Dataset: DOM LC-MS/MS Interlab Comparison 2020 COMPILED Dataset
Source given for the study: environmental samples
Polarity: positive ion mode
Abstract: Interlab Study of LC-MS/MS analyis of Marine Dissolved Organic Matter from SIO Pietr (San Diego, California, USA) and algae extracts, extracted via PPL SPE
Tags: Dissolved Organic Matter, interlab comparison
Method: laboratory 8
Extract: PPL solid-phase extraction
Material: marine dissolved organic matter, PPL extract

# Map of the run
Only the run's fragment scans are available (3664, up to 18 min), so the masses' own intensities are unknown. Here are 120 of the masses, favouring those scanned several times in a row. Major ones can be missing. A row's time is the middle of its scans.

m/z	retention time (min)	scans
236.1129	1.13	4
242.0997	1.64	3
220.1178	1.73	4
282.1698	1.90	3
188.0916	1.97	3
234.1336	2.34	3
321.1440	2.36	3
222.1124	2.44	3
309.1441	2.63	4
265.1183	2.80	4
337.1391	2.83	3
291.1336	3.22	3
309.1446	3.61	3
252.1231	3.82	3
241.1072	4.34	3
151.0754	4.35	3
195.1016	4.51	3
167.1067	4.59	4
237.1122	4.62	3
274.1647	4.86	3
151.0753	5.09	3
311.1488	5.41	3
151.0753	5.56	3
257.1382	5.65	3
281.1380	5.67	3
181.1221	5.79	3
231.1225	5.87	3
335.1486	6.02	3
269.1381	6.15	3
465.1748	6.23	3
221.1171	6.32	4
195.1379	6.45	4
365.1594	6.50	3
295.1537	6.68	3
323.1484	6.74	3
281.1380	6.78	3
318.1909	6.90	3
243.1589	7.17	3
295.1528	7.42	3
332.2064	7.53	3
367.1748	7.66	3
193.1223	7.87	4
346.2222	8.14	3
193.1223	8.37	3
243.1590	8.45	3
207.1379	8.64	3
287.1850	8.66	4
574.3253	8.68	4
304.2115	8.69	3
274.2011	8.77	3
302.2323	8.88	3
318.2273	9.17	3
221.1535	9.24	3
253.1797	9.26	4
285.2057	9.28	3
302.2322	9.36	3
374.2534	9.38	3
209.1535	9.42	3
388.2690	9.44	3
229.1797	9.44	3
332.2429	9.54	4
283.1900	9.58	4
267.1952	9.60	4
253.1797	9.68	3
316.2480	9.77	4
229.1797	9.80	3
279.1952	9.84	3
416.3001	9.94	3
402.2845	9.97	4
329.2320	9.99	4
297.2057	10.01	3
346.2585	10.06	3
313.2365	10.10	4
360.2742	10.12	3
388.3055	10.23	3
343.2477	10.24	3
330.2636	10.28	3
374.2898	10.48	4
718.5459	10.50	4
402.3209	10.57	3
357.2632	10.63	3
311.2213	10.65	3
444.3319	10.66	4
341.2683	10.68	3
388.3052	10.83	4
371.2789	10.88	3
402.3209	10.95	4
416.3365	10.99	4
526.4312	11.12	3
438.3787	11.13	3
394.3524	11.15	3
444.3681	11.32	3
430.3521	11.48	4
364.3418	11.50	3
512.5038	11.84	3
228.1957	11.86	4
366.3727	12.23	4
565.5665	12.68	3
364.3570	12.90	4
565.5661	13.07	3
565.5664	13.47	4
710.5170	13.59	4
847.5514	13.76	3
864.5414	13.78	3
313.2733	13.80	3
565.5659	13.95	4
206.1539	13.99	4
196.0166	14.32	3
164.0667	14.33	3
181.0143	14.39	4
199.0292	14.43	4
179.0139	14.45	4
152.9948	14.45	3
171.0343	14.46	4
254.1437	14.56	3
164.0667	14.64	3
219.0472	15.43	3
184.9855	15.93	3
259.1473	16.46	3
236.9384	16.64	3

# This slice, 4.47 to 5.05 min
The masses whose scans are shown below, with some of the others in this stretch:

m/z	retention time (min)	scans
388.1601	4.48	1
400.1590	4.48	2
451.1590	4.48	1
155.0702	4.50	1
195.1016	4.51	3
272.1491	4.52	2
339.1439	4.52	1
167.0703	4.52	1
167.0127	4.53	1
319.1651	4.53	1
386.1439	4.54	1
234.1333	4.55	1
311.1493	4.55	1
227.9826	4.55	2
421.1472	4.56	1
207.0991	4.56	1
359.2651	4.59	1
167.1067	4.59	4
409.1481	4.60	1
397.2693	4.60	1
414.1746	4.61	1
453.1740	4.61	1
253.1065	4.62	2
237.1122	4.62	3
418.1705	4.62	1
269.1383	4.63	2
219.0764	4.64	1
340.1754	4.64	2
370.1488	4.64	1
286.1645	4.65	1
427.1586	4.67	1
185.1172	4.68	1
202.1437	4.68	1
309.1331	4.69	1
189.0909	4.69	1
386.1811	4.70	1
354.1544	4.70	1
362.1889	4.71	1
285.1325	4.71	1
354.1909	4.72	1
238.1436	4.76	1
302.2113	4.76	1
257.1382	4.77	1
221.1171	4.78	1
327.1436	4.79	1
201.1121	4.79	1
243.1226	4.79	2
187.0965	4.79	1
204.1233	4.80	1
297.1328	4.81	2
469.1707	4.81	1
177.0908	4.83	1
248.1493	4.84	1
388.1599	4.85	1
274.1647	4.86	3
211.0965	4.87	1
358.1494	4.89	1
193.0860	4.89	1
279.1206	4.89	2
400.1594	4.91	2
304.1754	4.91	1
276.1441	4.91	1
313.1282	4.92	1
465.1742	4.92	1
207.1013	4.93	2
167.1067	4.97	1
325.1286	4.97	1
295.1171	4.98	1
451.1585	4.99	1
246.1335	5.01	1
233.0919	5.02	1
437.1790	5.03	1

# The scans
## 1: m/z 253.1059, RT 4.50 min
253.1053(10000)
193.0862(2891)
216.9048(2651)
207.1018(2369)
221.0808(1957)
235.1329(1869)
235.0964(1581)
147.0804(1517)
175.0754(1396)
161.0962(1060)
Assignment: Mass differences fit H2O to 235.0964, CH4O to 221.0808, CH2O2 to 207.1018, C2H4O2 to 193.0862. Low-mass fragments fit 147.0804 C10H11O+.

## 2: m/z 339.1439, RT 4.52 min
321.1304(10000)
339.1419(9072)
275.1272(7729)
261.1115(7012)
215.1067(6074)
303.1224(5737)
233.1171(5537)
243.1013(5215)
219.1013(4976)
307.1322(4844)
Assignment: Unknown.

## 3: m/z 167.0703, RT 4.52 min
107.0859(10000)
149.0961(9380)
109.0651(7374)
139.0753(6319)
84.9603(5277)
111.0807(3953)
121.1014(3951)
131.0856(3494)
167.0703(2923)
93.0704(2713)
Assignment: Ion C9H11O3+, likely [M+H]+ of C9H10O3; structure open. (p = 0.73)

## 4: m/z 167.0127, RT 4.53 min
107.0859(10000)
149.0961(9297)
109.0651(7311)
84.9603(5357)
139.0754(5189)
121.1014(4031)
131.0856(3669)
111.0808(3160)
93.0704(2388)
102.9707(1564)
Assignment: Reads as inorganic or metal-containing ion. A better scan would help confirm this. (p = 0.78)

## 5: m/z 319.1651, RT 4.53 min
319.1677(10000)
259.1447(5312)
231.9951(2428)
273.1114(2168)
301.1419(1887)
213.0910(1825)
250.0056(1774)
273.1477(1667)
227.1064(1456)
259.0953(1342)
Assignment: Tentative composition C17H23N2O4+. (p = 0.56)

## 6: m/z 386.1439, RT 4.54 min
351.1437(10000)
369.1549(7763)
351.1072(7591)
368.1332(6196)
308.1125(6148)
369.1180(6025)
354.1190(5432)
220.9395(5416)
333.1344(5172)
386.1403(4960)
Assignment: Peaks explained: 369.1180 C17H21O9+, 354.1190 C16H20NO8+, 351.1072 C17H19O8+. Tentative composition C17H24NO9+. (p = 0.53)

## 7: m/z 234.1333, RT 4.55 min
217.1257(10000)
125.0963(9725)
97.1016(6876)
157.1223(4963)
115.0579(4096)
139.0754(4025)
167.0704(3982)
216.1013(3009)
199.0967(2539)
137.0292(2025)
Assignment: Ion C10H20NO5+, likely [M+NH4]+ of C10H16O5; structure open. A better scan would help confirm this. (p = 0.92)

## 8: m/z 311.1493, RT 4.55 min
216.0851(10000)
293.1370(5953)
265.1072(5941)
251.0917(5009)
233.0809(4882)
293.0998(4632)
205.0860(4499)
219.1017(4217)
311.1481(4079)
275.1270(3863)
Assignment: Fragments: 265.1072 C14H17O5+, 251.0917 C13H15O5+. Ion C16H23O6+, likely [M+H]+ of C16H22O6; structure open. (p = 0.94)

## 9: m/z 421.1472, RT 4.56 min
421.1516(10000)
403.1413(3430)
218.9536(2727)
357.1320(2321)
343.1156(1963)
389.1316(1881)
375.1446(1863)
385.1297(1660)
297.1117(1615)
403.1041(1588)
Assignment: Mass differences fit CH2O2 + H2O to 357.1320.

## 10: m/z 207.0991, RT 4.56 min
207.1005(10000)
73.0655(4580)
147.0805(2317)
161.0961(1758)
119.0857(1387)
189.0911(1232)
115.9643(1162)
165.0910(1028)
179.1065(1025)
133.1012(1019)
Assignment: Ion C10H16NaO3+, likely [M+Na]+ of C10H16O3; structure open. (p = 0.79)

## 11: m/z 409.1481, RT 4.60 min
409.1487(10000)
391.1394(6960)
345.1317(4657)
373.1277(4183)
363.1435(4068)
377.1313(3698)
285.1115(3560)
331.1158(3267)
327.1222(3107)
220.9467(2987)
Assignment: Ion C20H25O9+, likely [M+H]+ of C20H24O9; structure open.

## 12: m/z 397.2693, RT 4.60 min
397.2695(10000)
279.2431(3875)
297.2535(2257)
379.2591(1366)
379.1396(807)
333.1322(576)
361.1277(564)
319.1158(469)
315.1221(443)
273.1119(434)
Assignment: Tentative composition C21H37N2O5+. (p = 0.60).
Chance of each structure for C21H36N2O5 [M+H]+: CCOC(=O)CCCCCCC1C(=O)NC(=O)N1CCC(O)C1CCCCC1 (0.29); not listed (0.71)

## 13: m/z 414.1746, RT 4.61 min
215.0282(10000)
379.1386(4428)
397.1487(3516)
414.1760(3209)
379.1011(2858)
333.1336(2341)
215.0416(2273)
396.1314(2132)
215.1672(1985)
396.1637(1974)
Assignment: Composition C19H28NO9+; not identified further. A better scan would help confirm this. (p = 0.94)

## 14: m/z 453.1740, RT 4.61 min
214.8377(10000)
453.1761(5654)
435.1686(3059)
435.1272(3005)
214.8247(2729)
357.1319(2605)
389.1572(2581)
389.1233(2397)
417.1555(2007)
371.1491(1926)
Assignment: Composition C22H29O10+; not identified further. A better scan would help confirm this.

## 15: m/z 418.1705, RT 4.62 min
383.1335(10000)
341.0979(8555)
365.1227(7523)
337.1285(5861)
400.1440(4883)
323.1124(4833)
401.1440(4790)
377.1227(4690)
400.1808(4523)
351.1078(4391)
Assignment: Composition C18H28NO10+; not identified further. (p = 0.95)

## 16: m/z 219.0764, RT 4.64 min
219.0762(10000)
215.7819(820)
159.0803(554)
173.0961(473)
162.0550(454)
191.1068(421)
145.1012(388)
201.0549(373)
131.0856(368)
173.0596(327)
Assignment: Peaks explained: 162.0550 C9H8NO2+, 131.0856 C10H11+. Tentative composition C11H11N2O3+.

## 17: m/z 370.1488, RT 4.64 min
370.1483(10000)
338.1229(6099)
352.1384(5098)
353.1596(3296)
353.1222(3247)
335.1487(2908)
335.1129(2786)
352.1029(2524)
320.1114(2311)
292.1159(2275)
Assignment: Tentative composition C17H24NO8+.

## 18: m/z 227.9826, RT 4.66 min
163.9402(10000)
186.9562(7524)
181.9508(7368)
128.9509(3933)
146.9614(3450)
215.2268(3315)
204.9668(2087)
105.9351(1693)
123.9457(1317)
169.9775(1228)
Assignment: Reads as inorganic or metal-containing ion. (p = 0.80)

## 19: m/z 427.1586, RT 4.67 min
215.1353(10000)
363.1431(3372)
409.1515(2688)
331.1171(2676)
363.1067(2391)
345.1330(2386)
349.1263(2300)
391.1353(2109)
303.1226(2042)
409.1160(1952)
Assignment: Ion C20H27O10+, likely [M+H]+ of C20H26O10; structure open. A better scan would help confirm this. (p = 0.89)

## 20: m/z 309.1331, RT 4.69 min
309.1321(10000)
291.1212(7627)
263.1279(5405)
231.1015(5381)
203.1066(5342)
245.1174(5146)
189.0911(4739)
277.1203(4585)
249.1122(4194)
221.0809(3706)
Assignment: Ion C16H21O6+, likely [M+H]+ of C16H20O6; structure open. (p = 0.79)

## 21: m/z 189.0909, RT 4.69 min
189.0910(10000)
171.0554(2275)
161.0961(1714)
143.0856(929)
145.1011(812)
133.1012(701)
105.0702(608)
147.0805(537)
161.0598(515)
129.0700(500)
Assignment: Assigned product ions: 161.0961 C11H13O+, 147.0805 C10H11O+, 145.1011 C11H13+, 143.0856 C11H11+, 133.1012 C10H13+, 105.0702 C8H9+. Composition C12H13O2+; not identified further. (p = 0.99)

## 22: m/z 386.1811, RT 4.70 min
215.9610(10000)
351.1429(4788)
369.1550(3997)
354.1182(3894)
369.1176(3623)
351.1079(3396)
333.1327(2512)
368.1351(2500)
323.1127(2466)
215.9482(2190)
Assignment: Ion C18H28NO8+, likely [M+NH4]+ of C18H24O8; structure open.

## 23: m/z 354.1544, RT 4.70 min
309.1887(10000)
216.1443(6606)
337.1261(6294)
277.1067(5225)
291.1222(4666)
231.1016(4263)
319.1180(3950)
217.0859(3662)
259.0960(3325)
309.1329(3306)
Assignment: Assigned product ions: 277.1067 C15H17O5+, 231.1016 C14H15O3+. Composition C17H24NO7+; not identified further. (p = 0.97)

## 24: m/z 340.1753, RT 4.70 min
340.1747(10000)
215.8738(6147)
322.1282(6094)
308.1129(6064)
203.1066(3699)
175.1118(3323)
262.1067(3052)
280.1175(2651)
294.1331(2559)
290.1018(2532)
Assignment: Composition C17H26NO6+; not identified further. A better scan would help confirm this.

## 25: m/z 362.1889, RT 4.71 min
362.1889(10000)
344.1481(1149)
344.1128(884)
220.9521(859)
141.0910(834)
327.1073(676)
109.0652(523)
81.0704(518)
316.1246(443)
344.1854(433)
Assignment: Low-mass fragments fit 141.0910 C8H13O2+, 109.0652 C7H9O+, 81.0704 C6H9+.

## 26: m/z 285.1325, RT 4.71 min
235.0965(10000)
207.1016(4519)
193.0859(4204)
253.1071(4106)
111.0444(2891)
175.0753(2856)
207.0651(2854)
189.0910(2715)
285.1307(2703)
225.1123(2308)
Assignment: Ion C14H21O6+, likely [M+H]+ of C14H20O6; structure open. (p = 0.87)

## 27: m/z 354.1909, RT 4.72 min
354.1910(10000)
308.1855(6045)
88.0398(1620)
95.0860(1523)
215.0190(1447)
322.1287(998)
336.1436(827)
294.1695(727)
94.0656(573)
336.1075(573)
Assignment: Ion C18H28NO6+, likely [M+H]+ of C18H27NO6; structure open. (p = 0.87)

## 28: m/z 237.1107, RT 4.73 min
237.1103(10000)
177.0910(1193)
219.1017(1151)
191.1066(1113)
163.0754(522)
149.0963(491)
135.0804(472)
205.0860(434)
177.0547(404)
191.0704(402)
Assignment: Mass differences fit H2O to 219.1017, CH4O to 205.0860, CH2O2 to 191.1066, C2H4O2 to 177.0910. Low-mass fragments fit 149.0963 C10H13O+, 135.0804 C9H11O+.

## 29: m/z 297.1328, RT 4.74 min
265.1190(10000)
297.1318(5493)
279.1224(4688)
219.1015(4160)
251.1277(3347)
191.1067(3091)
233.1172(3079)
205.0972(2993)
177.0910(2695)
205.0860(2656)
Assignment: Mass differences fit H2O to 279.1224, CH2O2 to 251.1277, CH2O2 + H2O to 233.1172.

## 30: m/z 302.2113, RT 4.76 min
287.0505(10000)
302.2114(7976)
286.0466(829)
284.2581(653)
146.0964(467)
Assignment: Tentative composition C19H28NO2+. Another ion of the same compound would help confirm this.

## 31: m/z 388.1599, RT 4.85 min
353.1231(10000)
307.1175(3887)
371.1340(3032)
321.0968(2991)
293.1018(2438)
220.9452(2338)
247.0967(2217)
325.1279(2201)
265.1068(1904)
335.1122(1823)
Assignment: Tentative composition C17H26NO9+. A better scan would help confirm this. (p = 0.85)

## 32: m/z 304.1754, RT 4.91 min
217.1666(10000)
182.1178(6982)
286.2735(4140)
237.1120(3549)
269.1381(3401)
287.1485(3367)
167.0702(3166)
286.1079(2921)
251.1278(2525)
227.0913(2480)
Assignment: Tentative composition C14H26NO6+. (p = 0.87)

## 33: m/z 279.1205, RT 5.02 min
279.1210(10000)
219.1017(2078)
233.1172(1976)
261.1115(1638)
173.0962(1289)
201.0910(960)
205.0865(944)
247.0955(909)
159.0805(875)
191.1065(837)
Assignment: Composition C13H20NaO5+; not identified further. Another ion of the same compound would help confirm this. (p = 0.97)

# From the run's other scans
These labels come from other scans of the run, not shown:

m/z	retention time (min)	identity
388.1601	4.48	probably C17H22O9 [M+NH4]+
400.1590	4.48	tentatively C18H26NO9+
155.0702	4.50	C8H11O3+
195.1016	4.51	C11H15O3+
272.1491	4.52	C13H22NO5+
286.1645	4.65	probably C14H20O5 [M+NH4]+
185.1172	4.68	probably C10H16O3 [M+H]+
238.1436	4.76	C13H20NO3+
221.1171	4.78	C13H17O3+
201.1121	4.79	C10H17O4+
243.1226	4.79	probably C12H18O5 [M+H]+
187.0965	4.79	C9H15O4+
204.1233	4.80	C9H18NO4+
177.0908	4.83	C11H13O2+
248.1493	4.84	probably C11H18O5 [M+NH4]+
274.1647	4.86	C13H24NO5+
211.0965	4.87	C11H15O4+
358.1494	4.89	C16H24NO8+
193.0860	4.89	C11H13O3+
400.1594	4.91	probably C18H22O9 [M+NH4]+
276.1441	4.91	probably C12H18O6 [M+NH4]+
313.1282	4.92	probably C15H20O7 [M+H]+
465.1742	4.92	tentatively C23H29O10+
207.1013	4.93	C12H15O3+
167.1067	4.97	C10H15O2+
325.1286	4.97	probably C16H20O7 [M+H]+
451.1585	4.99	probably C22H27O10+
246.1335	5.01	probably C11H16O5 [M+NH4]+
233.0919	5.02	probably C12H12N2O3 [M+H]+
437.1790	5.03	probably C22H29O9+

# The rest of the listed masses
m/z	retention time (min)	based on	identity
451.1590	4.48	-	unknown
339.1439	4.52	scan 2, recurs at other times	unknown (perhaps background, or a peak's tail)
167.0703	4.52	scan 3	probably C9H10O3 [M+H]+
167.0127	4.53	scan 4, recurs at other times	probably an inorganic or metal-containing ion (perhaps background, or a peak's tail)
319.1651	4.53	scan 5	tentatively C17H23N2O4+
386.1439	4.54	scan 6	tentatively C17H24NO9+
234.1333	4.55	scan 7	probably C10H16O5 [M+NH4]+
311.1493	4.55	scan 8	probably C16H22O6 [M+H]+
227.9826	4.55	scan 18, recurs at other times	probably an inorganic or metal-containing ion (perhaps background, or a peak's tail)
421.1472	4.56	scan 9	unknown
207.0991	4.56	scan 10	probably C10H16O3 [M+Na]+
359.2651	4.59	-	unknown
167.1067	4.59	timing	probably [M+H-H2O]+ of the molecule that gives 207.0991 (C10H16O3)
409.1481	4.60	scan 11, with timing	probably [M+H-H2O]+ of the molecule that gives 427.1586 (C20H26O10)
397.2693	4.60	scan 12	tentatively C21H37N2O5+
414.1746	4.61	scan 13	probably C19H28NO9+
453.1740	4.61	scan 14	probably C22H29O10+
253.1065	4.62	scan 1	unknown
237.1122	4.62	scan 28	unknown
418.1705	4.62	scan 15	C18H28NO10+
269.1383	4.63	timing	probably [M+H]+ of the molecule that gives 286.1645 (C14H20O5)
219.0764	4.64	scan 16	tentatively C11H11N2O3+
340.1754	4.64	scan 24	probably C17H26NO6+
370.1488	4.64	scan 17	tentatively C17H24NO8+
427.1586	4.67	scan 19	probably C20H26O10 [M+H]+
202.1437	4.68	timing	probably [M+NH4]+ of the molecule that gives 185.1172 (C10H16O3)
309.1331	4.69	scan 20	probably C16H20O6 [M+H]+
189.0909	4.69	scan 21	C12H13O2+
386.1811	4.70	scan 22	probably C18H24O8 [M+NH4]+
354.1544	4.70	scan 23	C17H24NO7+
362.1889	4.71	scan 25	unknown
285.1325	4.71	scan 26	probably C14H20O6 [M+H]+
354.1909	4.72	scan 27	probably C18H27NO6 [M+H]+
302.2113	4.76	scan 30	tentatively C19H28NO2+
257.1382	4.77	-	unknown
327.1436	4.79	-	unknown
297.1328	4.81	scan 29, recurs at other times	unknown (perhaps background, or a peak's tail)
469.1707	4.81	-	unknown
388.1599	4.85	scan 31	tentatively C17H26NO9+
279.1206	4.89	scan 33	probably C13H20NaO5+
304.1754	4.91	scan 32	tentatively C14H26NO6+
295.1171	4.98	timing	probably [M+H-H2O]+ of the molecule that gives 313.1282 (C15H20O7)

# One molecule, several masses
- At 4.56 min, 2 masses probably come from one molecule, C10H16O3: 207.0991 [M+Na]+ and 167.1067 [M+H-H2O]+.
- At 4.65 min, 2 masses probably come from one molecule, C14H20O5: 286.1645 [M+NH4]+ and 269.1383 [M+H]+.
- At 4.67 min, 2 masses probably come from one molecule, C20H26O10: 427.1586 [M+H]+ and 409.1481 [M+H-H2O]+.
- At 4.68 min, 2 masses probably come from one molecule, C10H16O3: 185.1172 [M+H]+ and 202.1437 [M+NH4]+.
- At 4.92 min, 2 masses probably come from one molecule, C15H20O7: 313.1282 [M+H]+ and 295.1171 [M+H-H2O]+.